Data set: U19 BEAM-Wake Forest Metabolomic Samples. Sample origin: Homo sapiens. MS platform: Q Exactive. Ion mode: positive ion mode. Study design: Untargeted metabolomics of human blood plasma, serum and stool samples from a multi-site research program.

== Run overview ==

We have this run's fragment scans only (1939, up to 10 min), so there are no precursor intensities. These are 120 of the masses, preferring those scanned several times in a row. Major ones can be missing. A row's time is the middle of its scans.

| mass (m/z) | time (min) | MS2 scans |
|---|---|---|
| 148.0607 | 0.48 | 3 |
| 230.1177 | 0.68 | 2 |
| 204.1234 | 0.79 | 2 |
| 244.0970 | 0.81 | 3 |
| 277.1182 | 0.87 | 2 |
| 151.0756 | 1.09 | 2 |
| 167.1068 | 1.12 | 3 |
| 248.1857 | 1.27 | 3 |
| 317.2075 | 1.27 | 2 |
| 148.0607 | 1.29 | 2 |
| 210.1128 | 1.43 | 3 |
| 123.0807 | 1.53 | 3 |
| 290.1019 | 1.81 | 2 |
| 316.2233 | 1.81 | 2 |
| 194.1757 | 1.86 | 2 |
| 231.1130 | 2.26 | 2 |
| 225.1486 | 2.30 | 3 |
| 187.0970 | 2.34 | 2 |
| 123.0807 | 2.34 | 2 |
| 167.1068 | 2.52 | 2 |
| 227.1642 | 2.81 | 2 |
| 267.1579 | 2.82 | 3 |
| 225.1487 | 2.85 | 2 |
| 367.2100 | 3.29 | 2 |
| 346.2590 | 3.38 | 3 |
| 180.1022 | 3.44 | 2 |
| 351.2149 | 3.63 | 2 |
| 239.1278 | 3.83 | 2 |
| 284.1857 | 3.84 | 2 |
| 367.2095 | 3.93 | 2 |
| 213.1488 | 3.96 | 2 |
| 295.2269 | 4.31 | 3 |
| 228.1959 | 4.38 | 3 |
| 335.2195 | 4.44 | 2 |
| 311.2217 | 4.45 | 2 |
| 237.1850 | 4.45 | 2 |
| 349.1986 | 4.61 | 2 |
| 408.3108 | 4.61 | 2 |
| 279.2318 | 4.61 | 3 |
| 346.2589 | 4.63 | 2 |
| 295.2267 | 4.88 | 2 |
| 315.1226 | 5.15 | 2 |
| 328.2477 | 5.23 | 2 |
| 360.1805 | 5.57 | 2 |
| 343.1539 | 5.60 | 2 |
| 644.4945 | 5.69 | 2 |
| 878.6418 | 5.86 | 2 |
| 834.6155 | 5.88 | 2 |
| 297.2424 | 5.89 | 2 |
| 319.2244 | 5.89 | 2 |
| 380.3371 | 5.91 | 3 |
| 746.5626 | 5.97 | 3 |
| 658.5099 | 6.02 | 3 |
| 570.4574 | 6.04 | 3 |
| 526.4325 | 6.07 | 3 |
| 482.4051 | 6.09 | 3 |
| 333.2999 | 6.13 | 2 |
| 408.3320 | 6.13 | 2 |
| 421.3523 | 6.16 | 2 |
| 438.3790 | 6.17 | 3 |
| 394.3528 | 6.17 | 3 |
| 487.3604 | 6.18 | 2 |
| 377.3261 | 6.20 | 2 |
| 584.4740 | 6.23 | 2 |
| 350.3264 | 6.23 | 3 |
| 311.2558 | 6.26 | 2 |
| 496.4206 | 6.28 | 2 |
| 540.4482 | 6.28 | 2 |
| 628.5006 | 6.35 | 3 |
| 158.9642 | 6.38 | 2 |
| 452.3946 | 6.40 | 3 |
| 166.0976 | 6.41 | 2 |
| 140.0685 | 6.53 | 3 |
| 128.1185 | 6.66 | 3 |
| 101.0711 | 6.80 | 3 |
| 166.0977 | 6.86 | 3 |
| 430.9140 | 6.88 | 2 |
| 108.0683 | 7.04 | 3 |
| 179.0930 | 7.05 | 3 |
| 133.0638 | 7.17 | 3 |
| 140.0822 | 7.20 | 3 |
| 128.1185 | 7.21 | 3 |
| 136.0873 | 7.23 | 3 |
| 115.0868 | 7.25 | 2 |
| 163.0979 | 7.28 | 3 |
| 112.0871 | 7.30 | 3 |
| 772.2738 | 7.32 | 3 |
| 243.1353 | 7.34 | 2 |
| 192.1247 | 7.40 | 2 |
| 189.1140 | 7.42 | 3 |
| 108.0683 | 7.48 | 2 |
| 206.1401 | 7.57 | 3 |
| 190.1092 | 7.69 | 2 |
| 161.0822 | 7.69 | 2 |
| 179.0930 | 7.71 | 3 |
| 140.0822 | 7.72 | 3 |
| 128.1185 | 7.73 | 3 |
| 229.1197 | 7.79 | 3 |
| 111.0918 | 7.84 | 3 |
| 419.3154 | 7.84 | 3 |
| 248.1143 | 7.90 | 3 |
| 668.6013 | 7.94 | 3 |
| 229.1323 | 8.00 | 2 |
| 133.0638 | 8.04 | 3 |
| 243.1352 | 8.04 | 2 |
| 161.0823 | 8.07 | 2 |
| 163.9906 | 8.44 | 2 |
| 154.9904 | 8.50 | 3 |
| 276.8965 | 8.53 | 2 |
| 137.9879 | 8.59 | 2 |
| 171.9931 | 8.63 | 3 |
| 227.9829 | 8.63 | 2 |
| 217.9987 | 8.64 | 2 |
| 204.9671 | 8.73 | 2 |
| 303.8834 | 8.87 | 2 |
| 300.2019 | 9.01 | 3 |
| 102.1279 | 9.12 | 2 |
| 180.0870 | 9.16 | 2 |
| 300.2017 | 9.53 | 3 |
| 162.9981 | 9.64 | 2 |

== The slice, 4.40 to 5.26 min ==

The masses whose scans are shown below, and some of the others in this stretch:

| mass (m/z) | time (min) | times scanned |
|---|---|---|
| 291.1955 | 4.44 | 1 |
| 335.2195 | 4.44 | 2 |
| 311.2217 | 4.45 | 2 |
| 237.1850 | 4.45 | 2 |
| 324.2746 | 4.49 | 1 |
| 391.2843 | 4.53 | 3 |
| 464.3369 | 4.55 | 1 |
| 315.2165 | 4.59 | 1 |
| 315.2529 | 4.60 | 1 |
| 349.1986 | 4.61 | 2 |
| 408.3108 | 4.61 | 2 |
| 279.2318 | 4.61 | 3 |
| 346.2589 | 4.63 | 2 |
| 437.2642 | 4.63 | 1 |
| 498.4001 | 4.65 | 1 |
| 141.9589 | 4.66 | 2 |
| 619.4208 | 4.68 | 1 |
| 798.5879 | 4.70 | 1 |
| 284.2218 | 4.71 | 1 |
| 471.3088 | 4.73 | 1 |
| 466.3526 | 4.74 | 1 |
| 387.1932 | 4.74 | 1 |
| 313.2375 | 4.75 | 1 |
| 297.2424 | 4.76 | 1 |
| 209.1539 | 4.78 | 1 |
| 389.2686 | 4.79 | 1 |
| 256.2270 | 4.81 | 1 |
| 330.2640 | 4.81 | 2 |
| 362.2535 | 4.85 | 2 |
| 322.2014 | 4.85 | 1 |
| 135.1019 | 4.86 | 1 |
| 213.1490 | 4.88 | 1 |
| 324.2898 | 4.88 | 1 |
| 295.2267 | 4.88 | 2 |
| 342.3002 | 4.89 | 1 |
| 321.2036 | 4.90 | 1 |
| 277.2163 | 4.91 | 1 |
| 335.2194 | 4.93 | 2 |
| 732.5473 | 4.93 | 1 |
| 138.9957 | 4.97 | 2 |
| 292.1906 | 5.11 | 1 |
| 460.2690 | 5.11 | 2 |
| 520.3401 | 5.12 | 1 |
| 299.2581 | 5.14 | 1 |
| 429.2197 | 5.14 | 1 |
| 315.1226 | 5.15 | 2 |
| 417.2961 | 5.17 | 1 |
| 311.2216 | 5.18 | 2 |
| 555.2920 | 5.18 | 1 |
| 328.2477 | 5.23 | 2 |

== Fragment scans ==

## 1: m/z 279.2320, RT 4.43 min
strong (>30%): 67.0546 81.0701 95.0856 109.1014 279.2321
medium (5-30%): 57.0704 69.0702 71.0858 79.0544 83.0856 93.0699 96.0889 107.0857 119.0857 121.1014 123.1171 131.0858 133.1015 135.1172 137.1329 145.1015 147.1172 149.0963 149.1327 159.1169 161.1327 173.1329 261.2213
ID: The ion is C18H31O2+.
Peak assignments: m/z 279.2321 C18H31O2+ precursor; m/z 261.2213 C18H29O+ (loss of H2O); m/z 161.1327 C12H17+; m/z 149.1327 C11H17+; m/z 149.0963 C10H13O+; m/z 147.1172 C11H15+; m/z 145.1015 C11H13+; m/z 137.1329 C10H17+; m/z 135.1172 C10H15+; m/z 133.1015 C10H13+; m/z 131.0858 C10H11+; m/z 123.1171 C9H15+; m/z 121.1014 C9H13+; m/z 119.0857 C9H11+; m/z 109.1014 C8H13+; m/z 107.0857 C8H11+; m/z 95.0856 C7H11+; m/z 93.0699 C7H9+; m/z 83.0856 C6H11+; m/z 81.0701 C6H9+; m/z 79.0544 C6H7+; m/z 71.0858 C5H11+; m/z 69.0702 C5H9+; m/z 67.0546 C5H7+; m/z 57.0704 C4H9+

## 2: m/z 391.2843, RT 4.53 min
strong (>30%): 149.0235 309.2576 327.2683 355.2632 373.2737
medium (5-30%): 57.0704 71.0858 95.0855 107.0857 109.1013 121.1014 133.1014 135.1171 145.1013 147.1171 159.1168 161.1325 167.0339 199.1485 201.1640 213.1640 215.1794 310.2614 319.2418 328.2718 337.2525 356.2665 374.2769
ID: The ion is C24H39O4+.
Peak assignments: m/z 373.2737 C24H37O3+ (loss of H2O); m/z 355.2632 C24H35O2+ (loss of 2 H2O); m/z 337.2525 C24H33O+ (loss of 3 H2O); m/z 327.2683 C23H35O+ (loss of CH2O2 + H2O); m/z 319.2418 C24H31+; m/z 309.2576 C23H33+; m/z 215.1794 C16H23+; m/z 213.1640 C16H21+; m/z 201.1640 C15H21+; m/z 199.1485 C15H19+; m/z 167.0339 C8H7O4+; m/z 161.1325 C12H17+; m/z 159.1168 C12H15+; m/z 149.0235 C8H5O3+; m/z 147.1171 C11H15+; m/z 145.1013 C11H13+; m/z 135.1171 C10H15+; m/z 133.1014 C10H13+; m/z 121.1014 C9H13+; m/z 109.1013 C8H13+; m/z 107.0857 C8H11+; m/z 95.0855 C7H11+; m/z 71.0858 C5H11+; m/z 57.0704 C4H9+

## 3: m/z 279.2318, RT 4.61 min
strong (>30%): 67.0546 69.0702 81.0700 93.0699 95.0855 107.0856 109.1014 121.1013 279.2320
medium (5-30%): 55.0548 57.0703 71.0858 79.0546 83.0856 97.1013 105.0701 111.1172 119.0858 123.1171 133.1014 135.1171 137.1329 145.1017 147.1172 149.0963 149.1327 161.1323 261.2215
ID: The ion is C18H31O2+. Likely class: Fatty Acyls.
Peak assignments: m/z 279.2320 C18H31O2+ precursor; m/z 261.2215 C18H29O+ (loss of H2O); m/z 161.1323 C12H17+; m/z 149.1327 C11H17+; m/z 149.0963 C10H13O+; m/z 147.1172 C11H15+; m/z 145.1017 C11H13+; m/z 137.1329 C10H17+; m/z 135.1171 C10H15+; m/z 133.1014 C10H13+; m/z 123.1171 C9H15+; m/z 121.1013 C9H13+; m/z 119.0858 C9H11+; m/z 111.1172 C8H15+; m/z 109.1014 C8H13+; m/z 107.0856 C8H11+; m/z 105.0701 C8H9+; m/z 97.1013 C7H13+; m/z 95.0855 C7H11+; m/z 93.0699 C7H9+; m/z 83.0856 C6H11+; m/z 81.0700 C6H9+; m/z 79.0546 C6H7+; m/z 71.0858 C5H11+; m/z 69.0702 C5H9+; m/z 67.0546 C5H7+; m/z 57.0703 C4H9+; m/z 55.0548 C4H7+

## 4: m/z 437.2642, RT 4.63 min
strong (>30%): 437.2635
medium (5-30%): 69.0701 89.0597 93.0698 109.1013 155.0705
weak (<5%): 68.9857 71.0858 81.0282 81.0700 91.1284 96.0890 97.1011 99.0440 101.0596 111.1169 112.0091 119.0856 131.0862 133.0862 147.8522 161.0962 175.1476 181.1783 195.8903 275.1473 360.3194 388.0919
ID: Best ion formula, uncertain: C23H37N2O6+. The call may need more than this one scan.
Peak assignments: m/z 437.2635 C23H37N2O6+ precursor; m/z 175.1476 C13H19+; m/z 161.0962 C11H13O+; m/z 155.0705 C8H11O3+; m/z 131.0862 C10H11+; m/z 119.0856 C9H11+; m/z 111.1169 C8H15+; m/z 109.1013 C8H13+; m/z 101.0596 C5H9O2+; m/z 99.0440 C5H7O2+; m/z 97.1011 C7H13+; m/z 93.0698 C7H9+; m/z 81.0700 C6H9+; m/z 71.0858 C5H11+; m/z 69.0701 C5H9+

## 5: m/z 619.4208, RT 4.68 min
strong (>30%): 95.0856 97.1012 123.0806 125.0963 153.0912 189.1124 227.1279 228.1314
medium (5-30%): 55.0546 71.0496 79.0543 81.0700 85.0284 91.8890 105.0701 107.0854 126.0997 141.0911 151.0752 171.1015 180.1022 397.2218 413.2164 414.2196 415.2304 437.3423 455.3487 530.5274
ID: Best ion formula, uncertain: C36H59O8+.
Peak assignments: m/z 437.3423 C30H45O2+; m/z 413.2164 C21H33O8+; m/z 397.2218 C21H33O7+; m/z 227.1279 C12H19O4+; m/z 189.1124 C9H17O4+; m/z 171.1015 C9H15O3+; m/z 153.0912 C9H13O2+; m/z 151.0752 C9H11O2+; m/z 141.0911 C8H13O2+; m/z 125.0963 C8H13O+; m/z 123.0806 C8H11O+; m/z 107.0854 C8H11+; m/z 105.0701 C8H9+; m/z 97.1012 C7H13+; m/z 95.0856 C7H11+; m/z 85.0284 C4H5O2+; m/z 81.0700 C6H9+; m/z 79.0543 C6H7+; m/z 71.0496 C4H7O+; m/z 55.0546 C4H7+

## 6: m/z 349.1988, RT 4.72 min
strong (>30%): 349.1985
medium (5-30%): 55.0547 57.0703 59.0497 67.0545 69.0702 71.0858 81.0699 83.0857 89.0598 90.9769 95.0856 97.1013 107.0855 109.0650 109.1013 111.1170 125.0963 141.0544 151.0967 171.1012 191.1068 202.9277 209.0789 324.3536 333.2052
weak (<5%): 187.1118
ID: The ion is C18H30NaO5+. This ion alone may not settle the call.
Peak assignments: m/z 349.1985 C18H30NaO5+ precursor; m/z 209.0789 C9H14NaO4+; m/z 191.1068 C12H15O2+; m/z 187.1118 C13H15O+; m/z 171.1012 C9H15O3+; m/z 151.0967 C6H15O4+; m/z 141.0544 C7H9O3+; m/z 125.0963 C8H13O+; m/z 111.1170 C8H15+; m/z 109.1013 C8H13+; m/z 109.0650 C7H9O+; m/z 107.0855 C8H11+; m/z 97.1013 C7H13+; m/z 95.0856 C7H11+; m/z 83.0857 C6H11+; m/z 81.0699 C6H9+; m/z 71.0858 C5H11+; m/z 69.0702 C5H9+; m/z 67.0545 C5H7+; m/z 59.0497 C3H7O+; m/z 57.0703 C4H9+; m/z 55.0547 C4H7+

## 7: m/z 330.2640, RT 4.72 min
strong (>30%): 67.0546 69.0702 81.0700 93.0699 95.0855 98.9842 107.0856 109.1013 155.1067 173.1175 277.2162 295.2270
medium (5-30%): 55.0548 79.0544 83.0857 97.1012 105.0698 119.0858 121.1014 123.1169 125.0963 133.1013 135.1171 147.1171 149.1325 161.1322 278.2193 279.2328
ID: Likely formula C18H32O4 ([M+NH4]+, ion C18H36NO4+).
Peak assignments: m/z 295.2270 C18H31O3+ (loss of H2O + NH3); m/z 277.2162 C18H29O2+ (loss of 2 H2O + NH3); m/z 173.1175 C9H17O3+; m/z 161.1322 C12H17+; m/z 155.1067 C9H15O2+; m/z 149.1325 C11H17+; m/z 147.1171 C11H15+; m/z 135.1171 C10H15+; m/z 133.1013 C10H13+; m/z 125.0963 C8H13O+; m/z 123.1169 C9H15+; m/z 121.1014 C9H13+; m/z 119.0858 C9H11+; m/z 109.1013 C8H13+; m/z 107.0856 C8H11+; m/z 105.0698 C8H9+; m/z 97.1012 C7H13+; m/z 95.0855 C7H11+; m/z 93.0699 C7H9+; m/z 83.0857 C6H11+; m/z 81.0700 C6H9+; m/z 79.0544 C6H7+; m/z 69.0702 C5H9+; m/z 67.0546 C5H7+; m/z 55.0548 C4H7+

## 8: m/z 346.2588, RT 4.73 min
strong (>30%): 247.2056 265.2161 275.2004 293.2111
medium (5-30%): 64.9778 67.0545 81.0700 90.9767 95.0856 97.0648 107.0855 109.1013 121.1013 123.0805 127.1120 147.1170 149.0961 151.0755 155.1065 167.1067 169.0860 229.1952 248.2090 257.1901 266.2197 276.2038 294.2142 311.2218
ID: Likely formula C18H32O5 ([M+NH4]+, ion C18H36NO5+).
Peak assignments: m/z 311.2218 C18H31O4+ (loss of H2O + NH3); m/z 293.2111 C18H29O3+ (loss of 2 H2O + NH3); m/z 275.2004 C18H27O2+; m/z 265.2161 C17H29O2+; m/z 257.1901 C18H25O+; m/z 247.2056 C17H27O+; m/z 229.1952 C17H25+; m/z 169.0860 C9H13O3+; m/z 167.1067 C10H15O2+; m/z 155.1065 C9H15O2+; m/z 151.0755 C9H11O2+; m/z 149.0961 C10H13O+; m/z 147.1170 C11H15+; m/z 127.1120 C8H15O+; m/z 123.0805 C8H11O+; m/z 121.1013 C9H13+; m/z 109.1013 C8H13+; m/z 107.0855 C8H11+; m/z 97.0648 C6H9O+; m/z 95.0856 C7H11+; m/z 81.0700 C6H9+; m/z 67.0545 C5H7+

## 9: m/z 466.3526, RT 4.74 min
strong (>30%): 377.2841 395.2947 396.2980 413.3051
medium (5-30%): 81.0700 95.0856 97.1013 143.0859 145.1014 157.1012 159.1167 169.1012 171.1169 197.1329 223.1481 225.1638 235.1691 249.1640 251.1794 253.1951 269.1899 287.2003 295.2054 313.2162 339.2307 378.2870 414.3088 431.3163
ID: Likely formula C27H44O5 ([M+NH4]+, ion C27H48NO5+).
Ranked candidates for C27H44O5 [M+NH4]+: 3alpha,12alpha-Dihydroxy-7-oxo-5beta-cholestan-26-oic acid, CC(CCCC(C)C1CCC2C3C(=O)CC4CC(O)CCC4(C)C3CC(O)C12C)C(=O)O 0.15; CC1(C)CCC(C(C)(O)C2CCC3(O)C4=CCC5CC(O)C(O)CC5(C)C4CCC23C)O1 0.04; none of these 0.81
Peak assignments: m/z 431.3163 C27H43O4+ (loss of H2O + NH3); m/z 413.3051 C27H41O3+ (loss of 2 H2O + NH3); m/z 395.2947 C27H39O2+; m/z 377.2841 C27H37O+; m/z 253.1951 C19H25+; m/z 251.1794 C19H23+; m/z 249.1640 C19H21+; m/z 235.1691 C15H23O2+; m/z 225.1638 C17H21+; m/z 223.1481 C17H19+; m/z 197.1329 C15H17+; m/z 171.1169 C13H15+; m/z 169.1012 C13H13+; m/z 159.1167 C12H15+; m/z 157.1012 C12H13+; m/z 145.1014 C11H13+; m/z 143.0859 C11H11+; m/z 97.1013 C7H13+; m/z 95.0856 C7H11+; m/z 81.0700 C6H9+

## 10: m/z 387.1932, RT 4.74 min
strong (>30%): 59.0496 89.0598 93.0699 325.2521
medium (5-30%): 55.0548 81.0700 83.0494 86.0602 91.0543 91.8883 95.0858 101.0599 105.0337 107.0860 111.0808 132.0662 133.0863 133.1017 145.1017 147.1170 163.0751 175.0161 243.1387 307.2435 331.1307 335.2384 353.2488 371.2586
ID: Precursor loses C4H8 to 331.1307. Fragments with one fitting formula: 147.1170 C11H15+, 145.1017 C11H13+, 133.1017 C10H13+, 133.0863 C6H13O3+, 132.0662 C5H10NO3+, 111.0808 C7H11O+, 107.0860 C8H11+, 101.0599 C5H9O2+, 95.0858 C7H11+, 93.0699 C7H9+, 91.0543 C7H7+, 89.0598 C4H9O2+, 86.0602 C4H8NO+, 83.0494 C5H7O+, 81.0700 C6H9+, 59.0496 C3H7O+, 55.0548 C4H7+. Formula: undetermined. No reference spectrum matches.

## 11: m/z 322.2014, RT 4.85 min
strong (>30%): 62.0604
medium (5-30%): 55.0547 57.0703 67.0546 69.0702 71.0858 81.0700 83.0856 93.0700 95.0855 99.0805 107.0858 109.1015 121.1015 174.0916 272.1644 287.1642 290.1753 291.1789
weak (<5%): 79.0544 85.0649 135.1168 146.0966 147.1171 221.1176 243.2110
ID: The ion is C18H28NO4+.
Peak assignments: m/z 290.1753 C17H24NO3+ (loss of CH4O); m/z 287.1642 C18H23O3+ (loss of H2O + NH3); m/z 272.1644 C17H22NO2+; m/z 221.1176 C13H17O3+; m/z 174.0916 C11H12NO+; m/z 147.1171 C11H15+; m/z 146.0966 C10H12N+; m/z 135.1168 C10H15+; m/z 121.1015 C9H13+; m/z 109.1015 C8H13+; m/z 107.0858 C8H11+; m/z 99.0805 C6H11O+; m/z 95.0855 C7H11+; m/z 93.0700 C7H9+; m/z 85.0649 C5H9O+; m/z 83.0856 C6H11+; m/z 81.0700 C6H9+; m/z 79.0544 C6H7+; m/z 71.0858 C5H11+; m/z 69.0702 C5H9+; m/z 67.0546 C5H7+; m/z 62.0604 C2H8NO+; m/z 57.0703 C4H9+; m/z 55.0547 C4H7+

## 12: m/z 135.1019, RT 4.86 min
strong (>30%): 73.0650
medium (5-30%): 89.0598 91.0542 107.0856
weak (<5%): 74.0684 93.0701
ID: Likely formula C6H14O3 ([M+H]+, ion C6H15O3+).
Ranked candidates for C6H14O3 [M+H]+: 2-(2-Ethoxyethoxy)ethanol, CCOCCOCCO 0.63; none of these 0.37
Peak assignments: m/z 89.0598 C4H9O2+ (loss of C2H6O); m/z 73.0650 C4H9O+ (loss of C2H6O2)

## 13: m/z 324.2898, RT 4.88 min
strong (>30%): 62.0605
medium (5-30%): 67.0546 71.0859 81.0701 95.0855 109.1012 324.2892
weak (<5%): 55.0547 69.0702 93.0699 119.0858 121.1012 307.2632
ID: The ion is C20H38NO2+. Likely class: Organonitrogen compounds.
Peak assignments: m/z 324.2892 C20H38NO2+ precursor; m/z 307.2632 C20H35O2+ (loss of NH3); m/z 121.1012 C9H13+; m/z 119.0858 C9H11+; m/z 109.1012 C8H13+; m/z 95.0855 C7H11+; m/z 93.0699 C7H9+; m/z 81.0701 C6H9+; m/z 71.0859 C5H11+; m/z 69.0702 C5H9+; m/z 67.0546 C5H7+; m/z 62.0605 C2H8NO+; m/z 55.0547 C4H7+

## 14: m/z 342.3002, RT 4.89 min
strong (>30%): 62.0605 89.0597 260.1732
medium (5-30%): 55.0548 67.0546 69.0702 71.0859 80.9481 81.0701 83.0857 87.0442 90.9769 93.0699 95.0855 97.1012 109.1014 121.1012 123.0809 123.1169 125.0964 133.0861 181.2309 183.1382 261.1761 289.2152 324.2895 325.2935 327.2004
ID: A weak lead: NAE 18:1;O, C20H39NO3, [M+H]+.
Peak assignments: m/z 324.2895 C20H38NO2+ (loss of H2O); m/z 183.1382 C11H19O2+; m/z 125.0964 C8H13O+; m/z 123.1169 C9H15+; m/z 123.0809 C8H11O+; m/z 121.1012 C9H13+; m/z 109.1014 C8H13+; m/z 97.1012 C7H13+; m/z 95.0855 C7H11+; m/z 93.0699 C7H9+; m/z 87.0442 C4H7O2+; m/z 83.0857 C6H11+; m/z 81.0701 C6H9+; m/z 71.0859 C5H11+; m/z 69.0702 C5H9+; m/z 67.0546 C5H7+; m/z 62.0605 C2H8NO+; m/z 55.0548 C4H7+

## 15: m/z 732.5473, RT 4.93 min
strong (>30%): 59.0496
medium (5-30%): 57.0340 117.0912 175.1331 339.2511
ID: [M+NH4]+ of C36H74O13: PPG (12), CC(O)COC(C)COC(C)COC(C)COC(C)COC(C)COC(C)COC(C)COC(C)COC(C)COC(C)COC(C)CO.
Ranked candidates for C36H74O13 [M+NH4]+: PPG (12), CC(O)COC(C)COC(C)COC(C)COC(C)COC(C)COC(C)COC(C)COC(C)COC(C)COC(C)COC(C)CO 0.94; none of these 0.06
Peak assignments: m/z 175.1331 C9H19O3+; m/z 117.0912 C6H13O2+; m/z 59.0496 C3H7O+; m/z 57.0340 C3H5O+

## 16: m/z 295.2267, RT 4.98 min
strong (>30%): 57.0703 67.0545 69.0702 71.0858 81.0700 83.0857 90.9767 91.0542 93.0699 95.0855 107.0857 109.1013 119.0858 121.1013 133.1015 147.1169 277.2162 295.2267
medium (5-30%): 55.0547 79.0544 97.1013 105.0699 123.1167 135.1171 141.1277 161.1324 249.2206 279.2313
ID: This mass peaks at the same time as that of scan 7, and the two masses fit one molecule, C18H32O4, as [M+NH4]+ there and [M+H-H2O]+ here. So this ion is probably C18H31O3+.
Peak assignments: m/z 295.2267 C18H31O3+ precursor; m/z 277.2162 C18H29O2+ (loss of H2O); m/z 161.1324 C12H17+; m/z 147.1169 C11H15+; m/z 141.1277 C9H17O+; m/z 135.1171 C10H15+; m/z 133.1015 C10H13+; m/z 123.1167 C9H15+; m/z 121.1013 C9H13+; m/z 119.0858 C9H11+; m/z 109.1013 C8H13+; m/z 107.0857 C8H11+; m/z 105.0699 C8H9+; m/z 97.1013 C7H13+; m/z 95.0855 C7H11+; m/z 93.0699 C7H9+; m/z 91.0542 C7H7+; m/z 83.0857 C6H11+; m/z 81.0700 C6H9+; m/z 79.0544 C6H7+; m/z 71.0858 C5H11+; m/z 69.0702 C5H9+; m/z 67.0545 C5H7+; m/z 57.0703 C4H9+; m/z 55.0547 C4H7+

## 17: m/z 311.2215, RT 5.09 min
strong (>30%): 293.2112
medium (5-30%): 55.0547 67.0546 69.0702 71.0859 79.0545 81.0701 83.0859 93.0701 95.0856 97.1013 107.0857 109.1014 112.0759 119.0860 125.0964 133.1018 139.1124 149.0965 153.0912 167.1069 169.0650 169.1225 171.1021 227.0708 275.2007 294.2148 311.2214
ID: The ion is C18H31O4+.
Peak assignments: m/z 311.2214 C18H31O4+ precursor; m/z 293.2112 C18H29O3+ (loss of H2O); m/z 275.2007 C18H27O2+ (loss of 2 H2O); m/z 171.1021 C9H15O3+; m/z 169.1225 C10H17O2+; m/z 167.1069 C10H15O2+; m/z 153.0912 C9H13O2+; m/z 149.0965 C10H13O+; m/z 139.1124 C9H15O+; m/z 133.1018 C10H13+; m/z 125.0964 C8H13O+; m/z 119.0860 C9H11+; m/z 109.1014 C8H13+; m/z 107.0857 C8H11+; m/z 97.1013 C7H13+; m/z 95.0856 C7H11+; m/z 93.0701 C7H9+; m/z 83.0859 C6H11+; m/z 81.0701 C6H9+; m/z 79.0545 C6H7+; m/z 71.0859 C5H11+; m/z 69.0702 C5H9+; m/z 67.0546 C5H7+; m/z 55.0547 C4H7+

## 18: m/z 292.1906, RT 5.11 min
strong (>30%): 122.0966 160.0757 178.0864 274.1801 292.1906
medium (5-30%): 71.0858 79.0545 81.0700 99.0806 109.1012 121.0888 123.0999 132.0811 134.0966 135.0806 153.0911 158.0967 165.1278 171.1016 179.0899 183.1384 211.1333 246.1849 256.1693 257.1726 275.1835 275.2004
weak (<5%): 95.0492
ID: Likely formula C17H25NO3 ([M+H]+, ion C17H26NO3+).
Peak assignments: m/z 292.1906 C17H26NO3+ precursor; m/z 274.1801 C17H24NO2+ (loss of H2O); m/z 256.1693 C17H22NO+ (loss of 2 H2O); m/z 246.1849 C16H24NO+ (loss of CH2O2); m/z 211.1333 C12H19O3+ (loss of C5H7N); m/z 183.1384 C11H19O2+; m/z 178.0864 C10H12NO2+; m/z 171.1016 C9H15O3+; m/z 165.1278 C11H17O+; m/z 160.0757 C10H10NO+; m/z 158.0967 C11H12N+; m/z 153.0911 C9H13O2+; m/z 135.0806 C9H11O+; m/z 134.0966 C9H12N+; m/z 132.0811 C9H10N+; m/z 122.0966 C8H12N+; m/z 109.1012 C8H13+; m/z 99.0806 C6H11O+; m/z 95.0492 C6H7O+; m/z 81.0700 C6H9+; m/z 79.0545 C6H7+; m/z 71.0858 C5H11+

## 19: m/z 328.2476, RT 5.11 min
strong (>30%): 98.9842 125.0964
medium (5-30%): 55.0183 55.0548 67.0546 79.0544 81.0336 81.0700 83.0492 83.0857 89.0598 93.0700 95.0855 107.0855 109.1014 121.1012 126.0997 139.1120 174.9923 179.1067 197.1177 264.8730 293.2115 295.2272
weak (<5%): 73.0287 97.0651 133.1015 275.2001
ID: Likely formula C18H30O4 ([M+NH4]+, ion C18H34NO4+).
Peak assignments: m/z 293.2115 C18H29O3+ (loss of H2O + NH3); m/z 275.2001 C18H27O2+ (loss of 2 H2O + NH3); m/z 197.1177 C11H17O3+; m/z 179.1067 C11H15O2+; m/z 139.1120 C9H15O+; m/z 133.1015 C10H13+; m/z 125.0964 C8H13O+; m/z 121.1012 C9H13+; m/z 109.1014 C8H13+; m/z 107.0855 C8H11+; m/z 97.0651 C6H9O+; m/z 95.0855 C7H11+; m/z 93.0700 C7H9+; m/z 83.0857 C6H11+; m/z 83.0492 C5H7O+; m/z 81.0700 C6H9+; m/z 81.0336 C5H5O+; m/z 79.0544 C6H7+; m/z 73.0287 C3H5O2+; m/z 67.0546 C5H7+; m/z 55.0548 C4H7+; m/z 55.0183 C3H3O+

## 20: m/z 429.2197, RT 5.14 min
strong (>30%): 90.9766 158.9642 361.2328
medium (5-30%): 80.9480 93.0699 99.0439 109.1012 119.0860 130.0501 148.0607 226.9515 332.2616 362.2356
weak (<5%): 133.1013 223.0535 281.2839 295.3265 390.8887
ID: Fragments with one fitting formula: 148.0607 C5H10NO4+, 130.0501 C5H8NO3+, 119.0860 C9H11+, 109.1012 C8H13+, 99.0439 C5H7O2+, 93.0699 C7H9+. Formula: undetermined. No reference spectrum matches.

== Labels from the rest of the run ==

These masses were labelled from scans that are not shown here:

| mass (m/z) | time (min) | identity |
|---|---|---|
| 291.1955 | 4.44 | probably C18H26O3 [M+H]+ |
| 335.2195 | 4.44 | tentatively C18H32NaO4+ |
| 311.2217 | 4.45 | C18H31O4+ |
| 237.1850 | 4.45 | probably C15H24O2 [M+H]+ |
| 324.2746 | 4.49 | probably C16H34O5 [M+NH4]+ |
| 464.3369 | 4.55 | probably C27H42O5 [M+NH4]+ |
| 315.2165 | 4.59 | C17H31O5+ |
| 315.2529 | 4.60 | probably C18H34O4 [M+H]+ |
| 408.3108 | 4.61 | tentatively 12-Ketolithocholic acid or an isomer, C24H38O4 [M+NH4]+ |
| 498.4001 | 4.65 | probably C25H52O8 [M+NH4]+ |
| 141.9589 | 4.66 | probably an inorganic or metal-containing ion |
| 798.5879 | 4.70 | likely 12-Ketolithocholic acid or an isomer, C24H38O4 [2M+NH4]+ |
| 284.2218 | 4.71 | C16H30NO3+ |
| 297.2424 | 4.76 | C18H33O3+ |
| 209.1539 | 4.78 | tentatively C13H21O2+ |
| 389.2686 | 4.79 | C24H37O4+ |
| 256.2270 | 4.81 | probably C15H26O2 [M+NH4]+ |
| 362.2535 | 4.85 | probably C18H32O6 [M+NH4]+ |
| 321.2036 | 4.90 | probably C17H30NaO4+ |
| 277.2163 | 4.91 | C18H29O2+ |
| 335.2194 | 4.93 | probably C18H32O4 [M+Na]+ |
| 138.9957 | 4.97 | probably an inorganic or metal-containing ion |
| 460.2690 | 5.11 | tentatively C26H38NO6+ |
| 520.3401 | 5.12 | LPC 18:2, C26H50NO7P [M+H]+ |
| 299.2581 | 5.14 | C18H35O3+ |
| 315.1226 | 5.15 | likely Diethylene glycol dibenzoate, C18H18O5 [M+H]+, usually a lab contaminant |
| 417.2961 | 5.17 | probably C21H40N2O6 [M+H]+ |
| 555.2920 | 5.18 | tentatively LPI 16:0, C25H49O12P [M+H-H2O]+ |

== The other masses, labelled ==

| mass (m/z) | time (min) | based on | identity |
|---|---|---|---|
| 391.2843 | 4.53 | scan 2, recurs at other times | C24H39O4+ (perhaps background, or a peak's tail) |
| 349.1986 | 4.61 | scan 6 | probably C18H30NaO5+ |
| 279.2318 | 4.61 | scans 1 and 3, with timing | probably [M+H-2H2O]+ of the molecule that gives 315.2529 (C18H34O4) |
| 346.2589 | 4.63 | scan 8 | probably C18H32O5 [M+NH4]+ |
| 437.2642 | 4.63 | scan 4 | tentatively C23H37N2O6+ |
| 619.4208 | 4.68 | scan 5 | tentatively C36H59O8+ |
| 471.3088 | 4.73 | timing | probably [M+Na]+ of the molecule that gives 466.3526 (C27H44O5) |
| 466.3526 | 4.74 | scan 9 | probably C27H44O5 [M+NH4]+ |
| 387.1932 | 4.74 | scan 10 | unknown |
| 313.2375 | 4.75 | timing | probably [M+H]+ of the molecule that gives 330.2640 (C18H32O4) |
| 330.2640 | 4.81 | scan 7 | probably C18H32O4 [M+NH4]+ |
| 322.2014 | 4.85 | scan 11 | C18H28NO4+ |
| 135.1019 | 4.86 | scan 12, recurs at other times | probably C6H14O3 [M+H]+ (perhaps background, or a peak's tail) |
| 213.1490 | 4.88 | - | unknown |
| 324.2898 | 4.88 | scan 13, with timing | probably [M+H-H2O]+ of the molecule that gives 342.3002 (tentatively NAE 18:1;O) |
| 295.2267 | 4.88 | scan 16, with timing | probably [M+H-H2O]+ of the molecule that gives 330.2640 (C18H32O4) |
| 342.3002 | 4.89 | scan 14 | tentatively NAE 18:1;O, C20H39NO3 [M+H]+ |
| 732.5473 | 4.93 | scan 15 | PPG (12), C36H74O13 [M+NH4]+, usually a lab contaminant |
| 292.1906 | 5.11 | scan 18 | probably C17H25NO3 [M+H]+ |
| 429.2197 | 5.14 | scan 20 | unknown |
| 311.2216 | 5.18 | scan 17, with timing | probably [M+H]+ of the molecule that gives 328.2477 (C18H30O4) |
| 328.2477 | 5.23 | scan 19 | probably C18H30O4 [M+NH4]+ |

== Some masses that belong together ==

- At 4.60 min, 2 masses probably come from one molecule, C18H34O4: 315.2529 [M+H]+ and 279.2318 [M+H-2H2O]+.
- At 4.74 min, 2 masses probably come from one molecule, C27H44O5: 466.3526 [M+NH4]+ and 471.3088 [M+Na]+.
- At 4.81 min, 3 masses probably come from one molecule, C18H32O4: 330.2640 [M+NH4]+, 313.2375 [M+H]+ and 295.2267 [M+H-H2O]+.
- At 4.89 min, 2 masses probably come from one molecule, tentatively NAE 18:1;O (C20H39NO3): 342.3002 [M+H]+ and 324.2898 [M+H-H2O]+.
- At 5.23 min, 2 masses probably come from one molecule, C18H30O4: 328.2477 [M+NH4]+ and 311.2216 [M+H]+.